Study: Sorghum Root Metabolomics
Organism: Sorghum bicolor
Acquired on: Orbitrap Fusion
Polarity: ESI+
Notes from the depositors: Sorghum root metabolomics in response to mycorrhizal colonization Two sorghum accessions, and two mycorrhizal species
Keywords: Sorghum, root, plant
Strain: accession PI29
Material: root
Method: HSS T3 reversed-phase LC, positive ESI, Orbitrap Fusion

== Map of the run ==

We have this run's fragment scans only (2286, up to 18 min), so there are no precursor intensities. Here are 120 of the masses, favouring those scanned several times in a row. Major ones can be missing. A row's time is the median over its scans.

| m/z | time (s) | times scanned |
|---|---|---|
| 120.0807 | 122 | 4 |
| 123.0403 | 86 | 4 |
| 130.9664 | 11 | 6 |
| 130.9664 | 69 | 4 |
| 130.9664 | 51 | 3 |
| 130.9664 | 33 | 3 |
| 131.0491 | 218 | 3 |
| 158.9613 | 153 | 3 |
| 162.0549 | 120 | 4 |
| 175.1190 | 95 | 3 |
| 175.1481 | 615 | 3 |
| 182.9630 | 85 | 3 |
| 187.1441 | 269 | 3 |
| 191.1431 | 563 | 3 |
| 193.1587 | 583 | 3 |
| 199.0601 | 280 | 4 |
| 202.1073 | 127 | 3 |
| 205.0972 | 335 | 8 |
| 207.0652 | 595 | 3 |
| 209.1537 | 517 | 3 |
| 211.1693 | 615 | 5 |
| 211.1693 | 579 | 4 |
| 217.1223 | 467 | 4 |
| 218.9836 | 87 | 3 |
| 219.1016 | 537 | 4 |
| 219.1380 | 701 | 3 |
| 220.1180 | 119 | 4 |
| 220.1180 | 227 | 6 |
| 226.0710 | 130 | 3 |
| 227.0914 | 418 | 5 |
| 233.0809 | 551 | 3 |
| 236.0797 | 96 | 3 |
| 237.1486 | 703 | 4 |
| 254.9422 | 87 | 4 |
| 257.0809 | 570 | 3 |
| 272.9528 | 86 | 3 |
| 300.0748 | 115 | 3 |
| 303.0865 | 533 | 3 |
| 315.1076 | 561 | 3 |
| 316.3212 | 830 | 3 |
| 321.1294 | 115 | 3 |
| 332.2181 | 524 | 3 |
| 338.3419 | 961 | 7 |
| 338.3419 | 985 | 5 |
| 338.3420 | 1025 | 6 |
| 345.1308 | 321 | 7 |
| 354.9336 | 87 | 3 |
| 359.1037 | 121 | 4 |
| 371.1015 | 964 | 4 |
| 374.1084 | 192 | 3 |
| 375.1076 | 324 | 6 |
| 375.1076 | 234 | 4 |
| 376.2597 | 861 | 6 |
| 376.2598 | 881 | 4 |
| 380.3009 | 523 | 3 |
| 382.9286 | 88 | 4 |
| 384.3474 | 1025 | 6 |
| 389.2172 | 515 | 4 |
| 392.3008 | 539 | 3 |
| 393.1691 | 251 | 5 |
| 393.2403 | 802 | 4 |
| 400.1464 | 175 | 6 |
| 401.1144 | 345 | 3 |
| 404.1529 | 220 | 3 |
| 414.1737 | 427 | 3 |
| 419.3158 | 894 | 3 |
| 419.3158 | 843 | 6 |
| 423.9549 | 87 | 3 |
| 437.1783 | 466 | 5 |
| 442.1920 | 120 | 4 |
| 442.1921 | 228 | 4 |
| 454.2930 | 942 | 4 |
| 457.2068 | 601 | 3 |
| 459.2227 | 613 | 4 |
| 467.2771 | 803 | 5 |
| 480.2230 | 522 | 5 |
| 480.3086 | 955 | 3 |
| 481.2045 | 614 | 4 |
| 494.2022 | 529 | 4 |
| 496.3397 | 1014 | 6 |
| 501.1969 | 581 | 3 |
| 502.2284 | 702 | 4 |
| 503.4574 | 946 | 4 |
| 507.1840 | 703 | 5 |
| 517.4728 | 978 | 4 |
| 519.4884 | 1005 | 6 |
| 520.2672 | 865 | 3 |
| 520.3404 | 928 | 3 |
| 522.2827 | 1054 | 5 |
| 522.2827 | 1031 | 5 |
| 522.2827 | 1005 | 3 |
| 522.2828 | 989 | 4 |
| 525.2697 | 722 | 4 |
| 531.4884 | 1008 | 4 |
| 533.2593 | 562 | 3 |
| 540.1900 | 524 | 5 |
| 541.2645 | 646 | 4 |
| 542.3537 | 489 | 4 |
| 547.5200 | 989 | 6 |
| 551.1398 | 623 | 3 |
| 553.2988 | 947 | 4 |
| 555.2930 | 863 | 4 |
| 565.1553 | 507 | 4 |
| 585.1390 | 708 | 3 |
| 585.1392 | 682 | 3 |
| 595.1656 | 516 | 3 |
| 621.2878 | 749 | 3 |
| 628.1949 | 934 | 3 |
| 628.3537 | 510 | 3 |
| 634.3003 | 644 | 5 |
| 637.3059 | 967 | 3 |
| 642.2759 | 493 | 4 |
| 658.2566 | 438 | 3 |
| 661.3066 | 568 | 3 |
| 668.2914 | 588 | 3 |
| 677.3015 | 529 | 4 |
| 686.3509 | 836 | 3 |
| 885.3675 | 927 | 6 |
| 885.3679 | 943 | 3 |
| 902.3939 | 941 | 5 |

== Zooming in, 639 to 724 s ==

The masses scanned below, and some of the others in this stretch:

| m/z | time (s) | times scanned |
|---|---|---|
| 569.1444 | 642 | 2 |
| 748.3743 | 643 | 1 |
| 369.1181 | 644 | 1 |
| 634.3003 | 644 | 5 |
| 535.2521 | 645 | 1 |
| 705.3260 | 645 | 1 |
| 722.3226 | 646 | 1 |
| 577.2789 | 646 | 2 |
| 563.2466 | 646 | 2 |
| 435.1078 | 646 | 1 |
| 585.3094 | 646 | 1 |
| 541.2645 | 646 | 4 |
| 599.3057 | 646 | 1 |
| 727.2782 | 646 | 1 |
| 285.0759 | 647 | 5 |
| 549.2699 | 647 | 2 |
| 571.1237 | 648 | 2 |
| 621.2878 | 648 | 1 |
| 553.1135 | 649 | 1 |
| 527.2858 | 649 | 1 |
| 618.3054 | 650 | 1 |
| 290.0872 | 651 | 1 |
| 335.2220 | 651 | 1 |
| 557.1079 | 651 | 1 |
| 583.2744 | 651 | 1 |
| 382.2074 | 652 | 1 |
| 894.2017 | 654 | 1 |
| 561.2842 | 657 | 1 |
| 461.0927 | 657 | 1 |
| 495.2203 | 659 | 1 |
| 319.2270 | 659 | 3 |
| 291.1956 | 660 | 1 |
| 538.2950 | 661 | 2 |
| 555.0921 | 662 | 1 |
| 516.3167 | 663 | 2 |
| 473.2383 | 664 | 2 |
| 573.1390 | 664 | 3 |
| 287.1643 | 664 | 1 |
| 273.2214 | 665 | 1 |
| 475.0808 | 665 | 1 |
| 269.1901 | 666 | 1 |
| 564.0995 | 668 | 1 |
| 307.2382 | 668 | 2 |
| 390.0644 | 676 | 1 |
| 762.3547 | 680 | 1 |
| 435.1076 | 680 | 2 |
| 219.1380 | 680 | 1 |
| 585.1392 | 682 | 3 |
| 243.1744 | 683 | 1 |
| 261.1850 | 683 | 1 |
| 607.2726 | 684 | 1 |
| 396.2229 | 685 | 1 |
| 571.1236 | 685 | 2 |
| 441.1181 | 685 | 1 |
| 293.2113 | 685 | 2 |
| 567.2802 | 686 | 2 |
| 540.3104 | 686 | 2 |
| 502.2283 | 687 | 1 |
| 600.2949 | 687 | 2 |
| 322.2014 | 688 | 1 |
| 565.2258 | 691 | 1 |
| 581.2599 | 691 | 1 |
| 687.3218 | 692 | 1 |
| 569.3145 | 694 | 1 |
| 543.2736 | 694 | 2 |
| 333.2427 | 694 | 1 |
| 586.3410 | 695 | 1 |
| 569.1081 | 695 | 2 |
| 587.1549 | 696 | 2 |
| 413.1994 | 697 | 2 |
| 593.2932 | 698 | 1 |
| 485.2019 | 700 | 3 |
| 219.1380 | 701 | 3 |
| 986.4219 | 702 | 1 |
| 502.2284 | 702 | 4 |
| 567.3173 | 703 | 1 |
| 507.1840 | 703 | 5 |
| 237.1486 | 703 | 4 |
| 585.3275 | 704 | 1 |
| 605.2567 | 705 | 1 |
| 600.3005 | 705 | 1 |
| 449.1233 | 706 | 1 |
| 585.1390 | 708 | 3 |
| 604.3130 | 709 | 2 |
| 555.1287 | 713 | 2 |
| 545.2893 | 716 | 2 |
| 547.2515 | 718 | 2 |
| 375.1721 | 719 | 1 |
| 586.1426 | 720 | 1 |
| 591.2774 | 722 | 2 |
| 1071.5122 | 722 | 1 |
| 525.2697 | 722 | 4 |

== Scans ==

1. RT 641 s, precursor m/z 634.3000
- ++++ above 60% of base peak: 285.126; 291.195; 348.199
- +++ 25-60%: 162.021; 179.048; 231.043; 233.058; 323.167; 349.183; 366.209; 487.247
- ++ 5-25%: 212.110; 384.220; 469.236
Ion formula probably C28H48N3O11S+. Estimated probability 0.73.
Assigned peaks:
m/z 162.021 C5H8NO3S+
m/z 212.110 C11H18NOS+
m/z 291.195 C18H27O3+
m/z 323.167 C18H27O3S+
m/z 348.199 C20H30NO2S+
m/z 366.209 C20H32NO3S+
m/z 469.236 C23H37N2O6S+
m/z 487.247 C23H39N2O7S+

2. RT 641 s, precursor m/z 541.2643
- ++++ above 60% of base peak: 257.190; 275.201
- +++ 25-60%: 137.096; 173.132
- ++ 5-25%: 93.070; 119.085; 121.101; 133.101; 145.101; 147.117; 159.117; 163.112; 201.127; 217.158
The ion is C27H41O11+. Estimated probability 0.97.
Assigned peaks:
m/z 93.070 C7H9+
m/z 119.085 C9H11+
m/z 121.101 C9H13+
m/z 133.101 C10H13+
m/z 137.096 C9H13O+
m/z 145.101 C11H13+
m/z 147.117 C11H15+
m/z 159.117 C12H15+
m/z 163.112 C11H15O+
m/z 173.132 C13H17+
m/z 201.127 C14H17O+
m/z 217.158 C15H21O+
m/z 257.190 C18H25O+

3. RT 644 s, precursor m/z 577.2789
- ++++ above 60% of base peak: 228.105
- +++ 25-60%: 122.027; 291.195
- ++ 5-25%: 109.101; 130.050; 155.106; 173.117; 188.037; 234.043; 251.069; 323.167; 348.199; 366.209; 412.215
By mass alone: 155.106 C9H15O2+, 130.050 C5H8NO3+, 109.101 C8H13+.

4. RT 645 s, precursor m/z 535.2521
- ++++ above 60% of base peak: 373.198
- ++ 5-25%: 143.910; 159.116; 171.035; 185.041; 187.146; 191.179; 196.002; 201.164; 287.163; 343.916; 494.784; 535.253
Ion formula probably C26H40NaO10+. Estimated probability 0.74.
Assigned peaks:
m/z 159.116 C12H15+
m/z 185.041 C6H10NaO5+
m/z 187.146 C14H19+
m/z 191.179 C14H23+
m/z 201.164 C15H21+
m/z 287.163 C18H23O3+
m/z 373.198 C22H29O5+
m/z 535.253 C26H40NaO10+ (precursor)

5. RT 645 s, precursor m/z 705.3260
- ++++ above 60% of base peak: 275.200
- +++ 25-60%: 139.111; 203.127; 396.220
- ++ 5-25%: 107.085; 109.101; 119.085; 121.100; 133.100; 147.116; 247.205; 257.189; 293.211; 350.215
By mass alone: 147.116 C11H15+, 139.111 C9H15O+, 133.100 C10H13+, 121.100 C9H13+, 119.085 C9H11+, 109.101 C8H13+, 107.085 C8H11+.

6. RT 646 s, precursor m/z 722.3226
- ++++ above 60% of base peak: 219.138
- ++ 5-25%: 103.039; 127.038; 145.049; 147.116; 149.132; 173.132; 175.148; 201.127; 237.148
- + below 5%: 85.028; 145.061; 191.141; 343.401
By mass alone: 173.132 C13H17+, 149.132 C11H17+, 147.116 C11H15+, 145.049 C6H9O4+, 127.038 C6H7O3+, 103.039 C4H7O3+.

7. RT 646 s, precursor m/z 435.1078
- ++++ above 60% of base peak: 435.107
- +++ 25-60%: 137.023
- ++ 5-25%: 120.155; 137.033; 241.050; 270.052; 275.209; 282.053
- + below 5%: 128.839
Unassigned.

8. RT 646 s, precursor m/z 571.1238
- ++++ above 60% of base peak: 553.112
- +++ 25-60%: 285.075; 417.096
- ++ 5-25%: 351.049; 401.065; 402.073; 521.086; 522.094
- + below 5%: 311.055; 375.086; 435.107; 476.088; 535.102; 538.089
Ion C31H23O11+, likely [M+H]+ of C31H22O11; structure open. Estimated probability 0.87.
Assigned peaks:
m/z 285.075 C16H13O5+
m/z 351.049 C19H11O7+
m/z 417.096 C24H17O7+
m/z 521.086 C30H17O9+
m/z 553.112 C31H21O10+

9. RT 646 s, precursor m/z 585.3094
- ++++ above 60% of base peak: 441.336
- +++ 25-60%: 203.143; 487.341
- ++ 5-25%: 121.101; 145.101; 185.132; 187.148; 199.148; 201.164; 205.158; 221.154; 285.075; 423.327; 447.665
Ion C30H49O9S+, likely [M+H]+ of C30H48O9S; structure open. Estimated probability 0.74.
Assigned peaks:
m/z 121.101 C9H13+
m/z 145.101 C11H13+
m/z 185.132 C14H17+
m/z 187.148 C14H19+
m/z 199.148 C15H19+
m/z 201.164 C15H21+
m/z 203.143 C14H19O+
m/z 205.158 C14H21O+
m/z 285.075 C16H13O5+
m/z 423.327 C26H47O2S+
m/z 487.341 C30H47O5+

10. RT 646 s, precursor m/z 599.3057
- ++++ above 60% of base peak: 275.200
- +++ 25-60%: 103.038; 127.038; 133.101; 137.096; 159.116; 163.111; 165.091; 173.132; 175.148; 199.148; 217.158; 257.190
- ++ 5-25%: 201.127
The ion is C30H47O12+. Estimated probability 0.99.
Assigned peaks:
m/z 103.038 C4H7O3+
m/z 127.038 C6H7O3+
m/z 133.101 C10H13+
m/z 137.096 C9H13O+
m/z 159.116 C12H15+
m/z 163.111 C11H15O+
m/z 165.091 C10H13O2+
m/z 173.132 C13H17+
m/z 175.148 C13H19+
m/z 199.148 C15H19+
m/z 201.127 C14H17O+
m/z 217.158 C15H21O+
m/z 257.190 C18H25O+
m/z 275.200 C18H27O2+

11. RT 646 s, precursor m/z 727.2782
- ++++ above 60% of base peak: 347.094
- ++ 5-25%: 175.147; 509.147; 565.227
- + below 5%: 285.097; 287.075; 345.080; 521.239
Ion formula probably C32H48NaO17+. Estimated probability 0.64.
Assigned peaks:
m/z 175.147 C13H19+
m/z 347.094 C12H20NaO10+

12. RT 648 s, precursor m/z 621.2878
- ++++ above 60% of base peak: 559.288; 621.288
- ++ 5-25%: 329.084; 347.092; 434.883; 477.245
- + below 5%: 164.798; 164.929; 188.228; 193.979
Ion C30H46NaO12+, likely [M+Na]+ of C30H46O12; structure open.

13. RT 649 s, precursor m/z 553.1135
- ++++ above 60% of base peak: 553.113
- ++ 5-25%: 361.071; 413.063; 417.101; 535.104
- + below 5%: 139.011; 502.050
Appears at about the same time as scan 8, and the two masses fit one molecule, C31H22O11, as [M+H]+ there and [M+H-H2O]+ here. That would make the ion C31H21O10+.

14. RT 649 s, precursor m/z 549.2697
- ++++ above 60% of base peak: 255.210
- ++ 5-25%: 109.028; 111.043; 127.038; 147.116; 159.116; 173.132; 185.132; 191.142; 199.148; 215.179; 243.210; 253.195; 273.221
Ion formula probably C29H41O10+. Estimated probability 0.80.
Assigned peaks:
m/z 109.028 C6H5O2+
m/z 111.043 C6H7O2+
m/z 127.038 C6H7O3+
m/z 147.116 C11H15+
m/z 159.116 C12H15+
m/z 173.132 C13H17+
m/z 185.132 C14H17+
m/z 191.142 C13H19O+
m/z 199.148 C15H19+
m/z 215.179 C16H23+
m/z 243.210 C18H27+
m/z 253.195 C19H25+
m/z 255.210 C19H27+
m/z 273.221 C19H29O+

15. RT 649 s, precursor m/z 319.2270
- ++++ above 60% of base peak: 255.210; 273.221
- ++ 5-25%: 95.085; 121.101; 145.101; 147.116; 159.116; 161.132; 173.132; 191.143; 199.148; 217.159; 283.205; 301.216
Ion C20H31O3+, likely [M+H]+ of C20H30O3; structure open. Estimated probability 0.76.
Assigned peaks:
m/z 95.085 C7H11+
m/z 121.101 C9H13+
m/z 145.101 C11H13+
m/z 147.116 C11H15+
m/z 159.116 C12H15+
m/z 161.132 C12H17+
m/z 173.132 C13H17+
m/z 191.143 C13H19O+
m/z 199.148 C15H19+
m/z 217.159 C15H21O+
m/z 255.210 C19H27+
m/z 273.221 C19H29O+
m/z 283.205 C20H27O+
m/z 301.216 C20H29O2+
Structure candidates for C20H30O3 [M+H]+, most likely first:
12% Isosteviol, CC12CCC3C(CCC4C(C)(C(=O)O)CCCC34C)(CC1=O)C2
4% Steviol, C=C1CC23CCC4C(C)(C(=O)O)CCCC4(C)C2CCC1(O)C3
84% none of these

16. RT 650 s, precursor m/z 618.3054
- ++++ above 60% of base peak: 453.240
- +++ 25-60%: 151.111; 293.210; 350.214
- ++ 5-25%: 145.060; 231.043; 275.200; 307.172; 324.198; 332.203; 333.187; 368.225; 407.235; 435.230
Ion C28H48N3O10S+, likely [M+H]+ of C28H47N3O10S; structure open. Estimated probability 0.75.
Assigned peaks:
m/z 145.060 C5H9N2O3+
m/z 151.111 C10H15O+
m/z 275.200 C18H27O2+
m/z 293.210 C18H29O3+
m/z 307.172 C18H27O2S+
m/z 324.198 C18H30NO2S+
m/z 332.203 C20H30NOS+
m/z 333.187 C20H29O2S+
m/z 350.214 C20H32NO2S+
m/z 368.225 C20H34NO3S+
m/z 407.235 C22H35N2O3S+
m/z 435.230 C23H35N2O4S+
m/z 453.240 C23H37N2O5S+

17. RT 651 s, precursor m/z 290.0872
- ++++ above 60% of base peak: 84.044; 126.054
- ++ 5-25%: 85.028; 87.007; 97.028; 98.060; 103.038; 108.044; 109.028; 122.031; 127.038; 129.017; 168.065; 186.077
The ion is C11H16NO8+. Estimated probability 0.98.
Assigned peaks:
m/z 84.044 C4H6NO+
m/z 85.028 C4H5O2+
m/z 87.007 C3H3O3+
m/z 97.028 C5H5O2+
m/z 98.060 C5H8NO+
m/z 103.038 C4H7O3+
m/z 108.044 C6H6NO+
m/z 109.028 C6H5O2+
m/z 126.054 C6H8NO2+
m/z 127.038 C6H7O3+
m/z 129.017 C5H5O4+
m/z 168.065 C8H10NO3+

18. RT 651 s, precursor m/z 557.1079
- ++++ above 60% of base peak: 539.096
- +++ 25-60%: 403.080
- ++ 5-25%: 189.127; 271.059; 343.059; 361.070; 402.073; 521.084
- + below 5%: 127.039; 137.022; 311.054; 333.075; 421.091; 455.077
Ion C30H21O11+, likely [M+H]+ of C30H20O11; structure open. Estimated probability 0.73.
Assigned peaks:
m/z 137.022 C7H5O3+
m/z 271.059 C15H11O5+
m/z 343.059 C21H11O5+
m/z 361.070 C21H13O6+
m/z 403.080 C23H15O7+
m/z 421.091 C23H17O8+
m/z 521.084 C30H17O9+
m/z 539.096 C30H19O10+

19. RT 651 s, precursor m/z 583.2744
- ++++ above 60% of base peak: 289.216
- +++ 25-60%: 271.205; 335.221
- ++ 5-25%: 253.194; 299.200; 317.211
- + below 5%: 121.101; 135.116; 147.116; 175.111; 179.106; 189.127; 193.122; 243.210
Ion C29H43O12+, likely [M+H]+ of C29H42O12; structure open. Estimated probability 0.86.
Assigned peaks:
m/z 189.127 C13H17O+
m/z 253.194 C19H25+
m/z 271.205 C19H27O+
m/z 289.216 C19H29O2+
m/z 299.200 C20H27O2+
m/z 335.221 C20H31O4+

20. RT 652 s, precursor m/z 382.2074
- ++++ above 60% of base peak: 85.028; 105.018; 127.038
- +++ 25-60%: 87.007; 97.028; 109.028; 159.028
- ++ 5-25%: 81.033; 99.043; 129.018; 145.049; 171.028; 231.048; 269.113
Ion C16H32NO9+, likely [M+NH4]+ of C16H28O9; structure open. Estimated probability 0.99.
Assigned peaks:
m/z 81.033 C5H5O+
m/z 85.028 C4H5O2+
m/z 87.007 C3H3O3+
m/z 97.028 C5H5O2+
m/z 99.043 C5H7O2+
m/z 105.018 C3H5O4+
m/z 109.028 C6H5O2+
m/z 127.038 C6H7O3+
m/z 129.018 C5H5O4+
m/z 145.049 C6H9O4+
m/z 159.028 C6H7O5+
m/z 171.028 C7H7O5+

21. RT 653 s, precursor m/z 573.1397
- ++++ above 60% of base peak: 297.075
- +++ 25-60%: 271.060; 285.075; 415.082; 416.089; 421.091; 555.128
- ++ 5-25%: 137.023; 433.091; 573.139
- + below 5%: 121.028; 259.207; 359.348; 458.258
Ion formula probably C31H25O11+. A better scan would help confirm this. Estimated probability 0.70.
Assigned peaks:
m/z 121.028 C7H5O2+
m/z 137.023 C7H5O3+
m/z 271.060 C15H11O5+
m/z 285.075 C16H13O5+
m/z 297.075 C17H13O5+
m/z 421.091 C23H17O8+
m/z 433.091 C24H17O8+
m/z 573.139 C31H25O11+ (precursor)

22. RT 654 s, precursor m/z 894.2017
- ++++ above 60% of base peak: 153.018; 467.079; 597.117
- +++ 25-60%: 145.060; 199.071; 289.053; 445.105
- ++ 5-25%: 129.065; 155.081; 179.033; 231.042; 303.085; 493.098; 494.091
By mass alone: 155.081 C7H11N2O2+, 145.060 C5H9N2O3+, 129.065 C5H9N2O2+.

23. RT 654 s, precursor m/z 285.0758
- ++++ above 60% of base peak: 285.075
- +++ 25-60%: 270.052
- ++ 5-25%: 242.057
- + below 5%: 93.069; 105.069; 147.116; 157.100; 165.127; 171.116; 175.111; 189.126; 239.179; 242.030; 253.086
[M+H]+ of C16H12O5; a weak lead is Acacetin, COc1ccc(-c2cc(=O)c3c(O)cc(O)cc3o2)cc1 or something close to it. Estimated probability 0.51.
Assigned peaks:
m/z 242.057 C14H10O4+•
m/z 270.052 C15H10O5+•
m/z 285.075 C16H13O5+ (precursor)
Structure candidates for C16H12O5 [M+H]+, most likely first:
20% Acacetin, COc1ccc(-c2cc(=O)c3c(O)cc(O)cc3o2)cc1
8% Genkwanin, COc1cc(O)c2c(=O)cc(-c3ccc(O)cc3)oc2c1
72% none of these

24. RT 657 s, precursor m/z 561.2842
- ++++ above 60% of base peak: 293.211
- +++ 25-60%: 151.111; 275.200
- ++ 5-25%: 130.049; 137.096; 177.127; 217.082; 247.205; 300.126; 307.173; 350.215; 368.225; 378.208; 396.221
By mass alone: 151.111 C10H15O+, 137.096 C9H13O+, 130.049 C5H8NO3+.

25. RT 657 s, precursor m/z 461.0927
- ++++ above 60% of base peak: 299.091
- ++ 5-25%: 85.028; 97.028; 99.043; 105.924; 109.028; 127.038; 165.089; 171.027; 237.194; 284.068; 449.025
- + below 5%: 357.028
Ion formula probably C18H21O14+. Another ion of the same compound would help confirm this. Estimated probability 0.67.
Assigned peaks:
m/z 85.028 C4H5O2+
m/z 97.028 C5H5O2+
m/z 99.043 C5H7O2+
m/z 109.028 C6H5O2+
m/z 127.038 C6H7O3+
m/z 171.027 C7H7O5+
m/z 357.028 C10H13O14+

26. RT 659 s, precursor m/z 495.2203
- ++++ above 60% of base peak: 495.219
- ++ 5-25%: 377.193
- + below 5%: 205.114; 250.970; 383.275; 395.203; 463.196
Ion C23H36NaO10+, likely [M+Na]+ of C23H36O10; structure open. A better scan would help confirm this. Estimated probability 0.91.
Assigned peaks:
m/z 377.193 C19H30NaO6+
m/z 395.203 C19H32NaO7+
m/z 495.219 C23H36NaO10+ (precursor)

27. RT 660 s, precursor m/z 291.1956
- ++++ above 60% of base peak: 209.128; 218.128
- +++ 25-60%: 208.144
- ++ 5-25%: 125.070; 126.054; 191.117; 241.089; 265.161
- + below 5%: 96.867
Unknown.

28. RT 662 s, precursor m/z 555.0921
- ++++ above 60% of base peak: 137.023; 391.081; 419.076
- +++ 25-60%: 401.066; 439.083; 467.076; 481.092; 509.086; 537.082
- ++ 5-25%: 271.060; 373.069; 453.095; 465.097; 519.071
Ion C30H19O11+, likely [M+H]+ of C30H18O11; structure open.

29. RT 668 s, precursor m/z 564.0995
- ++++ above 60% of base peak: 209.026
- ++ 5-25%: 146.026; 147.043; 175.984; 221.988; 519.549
Candidate ion formulas, none certain: C32H17F3N3O2S+, score 0.19.

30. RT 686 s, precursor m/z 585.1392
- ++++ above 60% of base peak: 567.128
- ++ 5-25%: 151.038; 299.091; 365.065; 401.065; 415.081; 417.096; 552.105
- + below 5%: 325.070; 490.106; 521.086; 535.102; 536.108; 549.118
Ion C32H25O11+, likely [M+H]+ of C32H24O11; structure open. Estimated probability 0.92.
Assigned peaks:
m/z 151.038 C8H7O3+
m/z 299.091 C17H15O5+
m/z 365.065 C20H13O7+
m/z 417.096 C24H17O7+
m/z 535.102 C31H19O9+
m/z 567.128 C32H23O10+

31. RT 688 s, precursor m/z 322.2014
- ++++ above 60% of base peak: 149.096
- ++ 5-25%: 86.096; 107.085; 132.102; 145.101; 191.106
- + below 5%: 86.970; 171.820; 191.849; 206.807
The ion is C18H28NO4+. Estimated probability 1.00.
Assigned peaks:
m/z 86.096 C5H12N+
m/z 107.085 C8H11+
m/z 132.102 C6H14NO2+
m/z 145.101 C11H13+
m/z 149.096 C10H13O+
m/z 191.106 C12H15O2+

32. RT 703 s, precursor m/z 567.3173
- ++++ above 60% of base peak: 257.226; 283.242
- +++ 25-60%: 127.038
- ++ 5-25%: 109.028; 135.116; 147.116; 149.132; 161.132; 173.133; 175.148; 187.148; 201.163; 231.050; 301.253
The ion is C30H47O10+. Estimated probability 0.99.
Assigned peaks:
m/z 109.028 C6H5O2+
m/z 127.038 C6H7O3+
m/z 135.116 C10H15+
m/z 147.116 C11H15+
m/z 149.132 C11H17+
m/z 161.132 C12H17+
m/z 173.133 C13H17+
m/z 175.148 C13H19+
m/z 187.148 C14H19+
m/z 201.163 C15H21+
m/z 257.226 C19H29+
m/z 283.242 C21H31+

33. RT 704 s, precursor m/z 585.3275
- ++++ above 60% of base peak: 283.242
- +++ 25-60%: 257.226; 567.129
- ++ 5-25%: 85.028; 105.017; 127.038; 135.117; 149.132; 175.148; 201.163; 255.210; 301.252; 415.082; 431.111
Ion C30H49O11+, likely [M+H]+ of C30H48O11; structure open. Estimated probability 0.93.
Assigned peaks:
m/z 85.028 C4H5O2+
m/z 105.017 C3H5O4+
m/z 127.038 C6H7O3+
m/z 135.117 C10H15+
m/z 149.132 C11H17+
m/z 175.148 C13H19+
m/z 201.163 C15H21+
m/z 255.210 C19H27+
m/z 257.226 C19H29+
m/z 283.242 C21H31+
m/z 301.252 C21H33O+

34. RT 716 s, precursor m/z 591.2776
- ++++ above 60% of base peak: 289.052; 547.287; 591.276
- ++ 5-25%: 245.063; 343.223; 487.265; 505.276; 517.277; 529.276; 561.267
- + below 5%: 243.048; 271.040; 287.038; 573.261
Ion C29H44NaO11+, likely [M+Na]+ of C29H44O11; structure open. Estimated probability 0.96.
Assigned peaks:
m/z 245.063 C8H14NaO7+
m/z 271.040 C9H12NaO8+
m/z 287.038 C11H11O9+
m/z 289.052 C9H14NaO9+
m/z 343.223 C20H32NaO3+
m/z 487.265 C26H40NaO7+
m/z 505.276 C26H42NaO8+
m/z 517.277 C29H41O8+
m/z 529.276 C28H42NaO8+
m/z 547.287 C28H44NaO9+
m/z 591.276 C29H44NaO11+ (precursor)

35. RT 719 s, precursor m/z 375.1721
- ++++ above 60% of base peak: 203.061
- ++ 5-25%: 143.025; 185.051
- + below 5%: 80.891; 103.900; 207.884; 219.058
Candidate ion formulas, none certain: C21H28O4P+, score 0.72. If right, neutral C21H27O4P, [M+H]+.

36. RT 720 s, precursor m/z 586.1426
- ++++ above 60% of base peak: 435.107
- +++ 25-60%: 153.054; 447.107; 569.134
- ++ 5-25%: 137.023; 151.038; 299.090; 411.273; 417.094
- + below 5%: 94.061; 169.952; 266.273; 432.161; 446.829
The ion is C32H25O11+. What was isolated is the M+1 isotope of that ion.

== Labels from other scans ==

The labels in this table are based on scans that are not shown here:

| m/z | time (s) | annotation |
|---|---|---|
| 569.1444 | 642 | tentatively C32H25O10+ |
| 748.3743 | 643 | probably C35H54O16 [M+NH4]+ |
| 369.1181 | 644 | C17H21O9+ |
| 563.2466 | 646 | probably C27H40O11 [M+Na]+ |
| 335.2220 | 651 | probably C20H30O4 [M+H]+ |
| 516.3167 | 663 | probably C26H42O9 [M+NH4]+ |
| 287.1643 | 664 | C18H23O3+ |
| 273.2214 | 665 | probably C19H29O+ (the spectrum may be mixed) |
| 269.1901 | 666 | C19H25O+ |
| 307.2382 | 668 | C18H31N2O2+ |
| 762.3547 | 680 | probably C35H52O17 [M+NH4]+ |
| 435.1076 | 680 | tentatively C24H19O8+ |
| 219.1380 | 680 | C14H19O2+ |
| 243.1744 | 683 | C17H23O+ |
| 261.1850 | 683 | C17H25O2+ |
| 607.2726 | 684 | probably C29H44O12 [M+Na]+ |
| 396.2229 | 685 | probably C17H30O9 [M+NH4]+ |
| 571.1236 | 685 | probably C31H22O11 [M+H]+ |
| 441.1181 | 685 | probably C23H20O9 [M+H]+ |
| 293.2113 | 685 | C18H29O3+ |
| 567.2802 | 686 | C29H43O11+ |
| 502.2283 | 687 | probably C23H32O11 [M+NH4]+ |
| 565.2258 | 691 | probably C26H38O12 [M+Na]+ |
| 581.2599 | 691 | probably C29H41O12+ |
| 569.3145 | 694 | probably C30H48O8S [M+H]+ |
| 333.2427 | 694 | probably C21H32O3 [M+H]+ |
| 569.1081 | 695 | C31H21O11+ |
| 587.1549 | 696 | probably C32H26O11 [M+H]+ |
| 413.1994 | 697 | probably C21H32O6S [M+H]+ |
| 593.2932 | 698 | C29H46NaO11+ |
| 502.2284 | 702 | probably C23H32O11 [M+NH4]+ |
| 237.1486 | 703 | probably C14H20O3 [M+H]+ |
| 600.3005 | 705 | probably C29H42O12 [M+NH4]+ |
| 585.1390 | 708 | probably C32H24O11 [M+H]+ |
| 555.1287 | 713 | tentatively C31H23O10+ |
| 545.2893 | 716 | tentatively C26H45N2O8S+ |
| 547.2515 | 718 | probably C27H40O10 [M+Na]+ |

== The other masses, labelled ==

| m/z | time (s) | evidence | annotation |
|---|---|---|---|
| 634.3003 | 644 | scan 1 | tentatively C28H48N3O11S+ |
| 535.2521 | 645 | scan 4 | tentatively C26H40NaO10+ |
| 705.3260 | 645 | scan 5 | unlabelled |
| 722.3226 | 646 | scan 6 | unlabelled |
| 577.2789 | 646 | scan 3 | unlabelled |
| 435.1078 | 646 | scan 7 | unlabelled |
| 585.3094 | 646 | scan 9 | probably C30H48O9S [M+H]+ |
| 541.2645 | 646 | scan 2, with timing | probably [M+H]+ of the molecule that gives 563.2466 (C27H40O11) |
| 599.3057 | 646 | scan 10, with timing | probably [M+H]+ of the molecule that gives 621.2878 (C30H46O12) |
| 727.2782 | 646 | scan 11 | tentatively C32H48NaO17+ |
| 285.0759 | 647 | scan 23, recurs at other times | tentatively Acacetin or an isomer, C16H12O5 [M+H]+ (perhaps background, or a peak's tail) |
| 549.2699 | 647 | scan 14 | tentatively C29H41O10+ |
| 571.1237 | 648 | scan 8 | probably C31H22O11 [M+H]+ |
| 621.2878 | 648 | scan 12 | probably C30H46O12 [M+Na]+ |
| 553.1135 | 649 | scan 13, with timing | probably [M+H-H2O]+ of the molecule that gives 571.1237 (C31H22O11) |
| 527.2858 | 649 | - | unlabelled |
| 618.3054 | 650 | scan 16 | probably C28H47N3O10S [M+H]+ |
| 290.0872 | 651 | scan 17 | C11H16NO8+ |
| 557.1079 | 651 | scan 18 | probably C30H20O11 [M+H]+ |
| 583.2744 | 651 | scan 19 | probably C29H42O12 [M+H]+ |
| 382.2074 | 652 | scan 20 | probably C16H28O9 [M+NH4]+ |
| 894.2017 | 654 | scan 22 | unlabelled |
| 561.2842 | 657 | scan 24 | unlabelled |
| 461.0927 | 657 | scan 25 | tentatively C18H21O14+ |
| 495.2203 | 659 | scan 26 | probably C23H36O10 [M+Na]+ |
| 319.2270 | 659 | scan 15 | probably C20H30O3 [M+H]+ |
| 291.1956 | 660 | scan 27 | unlabelled |
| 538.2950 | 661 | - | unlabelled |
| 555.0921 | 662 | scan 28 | probably C30H18O11 [M+H]+ |
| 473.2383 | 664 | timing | probably [M+H]+ of the molecule that gives 495.2203 (C23H36O10) |
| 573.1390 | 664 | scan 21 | tentatively C31H25O11+ |
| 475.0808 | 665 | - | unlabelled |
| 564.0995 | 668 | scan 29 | unlabelled |
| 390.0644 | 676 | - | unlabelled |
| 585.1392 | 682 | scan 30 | probably C32H24O11 [M+H]+ |
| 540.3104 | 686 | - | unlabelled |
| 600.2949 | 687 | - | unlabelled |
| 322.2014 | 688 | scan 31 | C18H28NO4+ |
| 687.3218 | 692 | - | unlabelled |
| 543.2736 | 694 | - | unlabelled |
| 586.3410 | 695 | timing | probably [M+NH4]+ of the molecule that gives 569.3145 (C30H48O8S) |
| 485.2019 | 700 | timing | probably [M+H]+ of the molecule that gives 502.2284 (C23H32O11) |
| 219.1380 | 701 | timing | probably [M+H-H2O]+ of the molecule that gives 237.1486 (C14H20O3) |
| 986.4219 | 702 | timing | probably [2M+NH4]+ of the molecule that gives 502.2284 (C23H32O11) |
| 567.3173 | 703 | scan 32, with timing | probably [M+H-H2O]+ of the molecule that gives 585.3275 (C30H48O11) |
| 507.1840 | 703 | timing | probably [M+Na]+ of the molecule that gives 502.2284 (C23H32O11) |
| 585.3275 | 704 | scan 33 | probably C30H48O11 [M+H]+ |
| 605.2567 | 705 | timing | probably [M+Na]+ of the molecule that gives 600.3005 (C29H42O12) |
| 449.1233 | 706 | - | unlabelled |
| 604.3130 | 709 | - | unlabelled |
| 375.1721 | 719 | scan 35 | unlabelled |
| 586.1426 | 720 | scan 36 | perhaps an isotope peak of C32H25O11+ |
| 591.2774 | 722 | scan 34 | probably C29H44O11 [M+Na]+ |
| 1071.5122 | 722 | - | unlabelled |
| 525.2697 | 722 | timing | probably [M+H]+ of the molecule that gives 547.2515 (C27H40O10) |

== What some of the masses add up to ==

- At 646 s, 2 masses probably come from one molecule, C27H40O11: 563.2466 [M+Na]+ and 541.2645 [M+H]+.
- At 648 s, 2 masses probably come from one molecule, C31H22O11: 571.1237 [M+H]+ and 553.1135 [M+H-H2O]+.
- At 648 s, 2 masses probably come from one molecule, C30H46O12: 621.2878 [M+Na]+ and 599.3057 [M+H]+.
- At 659 s, 2 masses probably come from one molecule, C23H36O10: 495.2203 [M+Na]+ and 473.2383 [M+H]+.
- At 694 s, 2 masses probably come from one molecule, C30H48O8S: 569.3145 [M+H]+ and 586.3410 [M+NH4]+.
- At 702 s, 4 masses probably come from one molecule, C23H32O11: 502.2284 [M+NH4]+, 485.2019 [M+H]+, 507.1840 [M+Na]+ and 986.4219 [2M+NH4]+.
- At 703 s, 2 masses probably come from one molecule, C14H20O3: 237.1486 [M+H]+ and 219.1380 [M+H-H2O]+.
- At 704 s, 2 masses probably come from one molecule, C30H48O11: 585.3275 [M+H]+ and 567.3173 [M+H-H2O]+.
- At 705 s, 2 masses probably come from one molecule, C29H42O12: 600.3005 [M+NH4]+ and 605.2567 [M+Na]+.
- At 718 s, 2 masses probably come from one molecule, C27H40O10: 547.2515 [M+Na]+ and 525.2697 [M+H]+.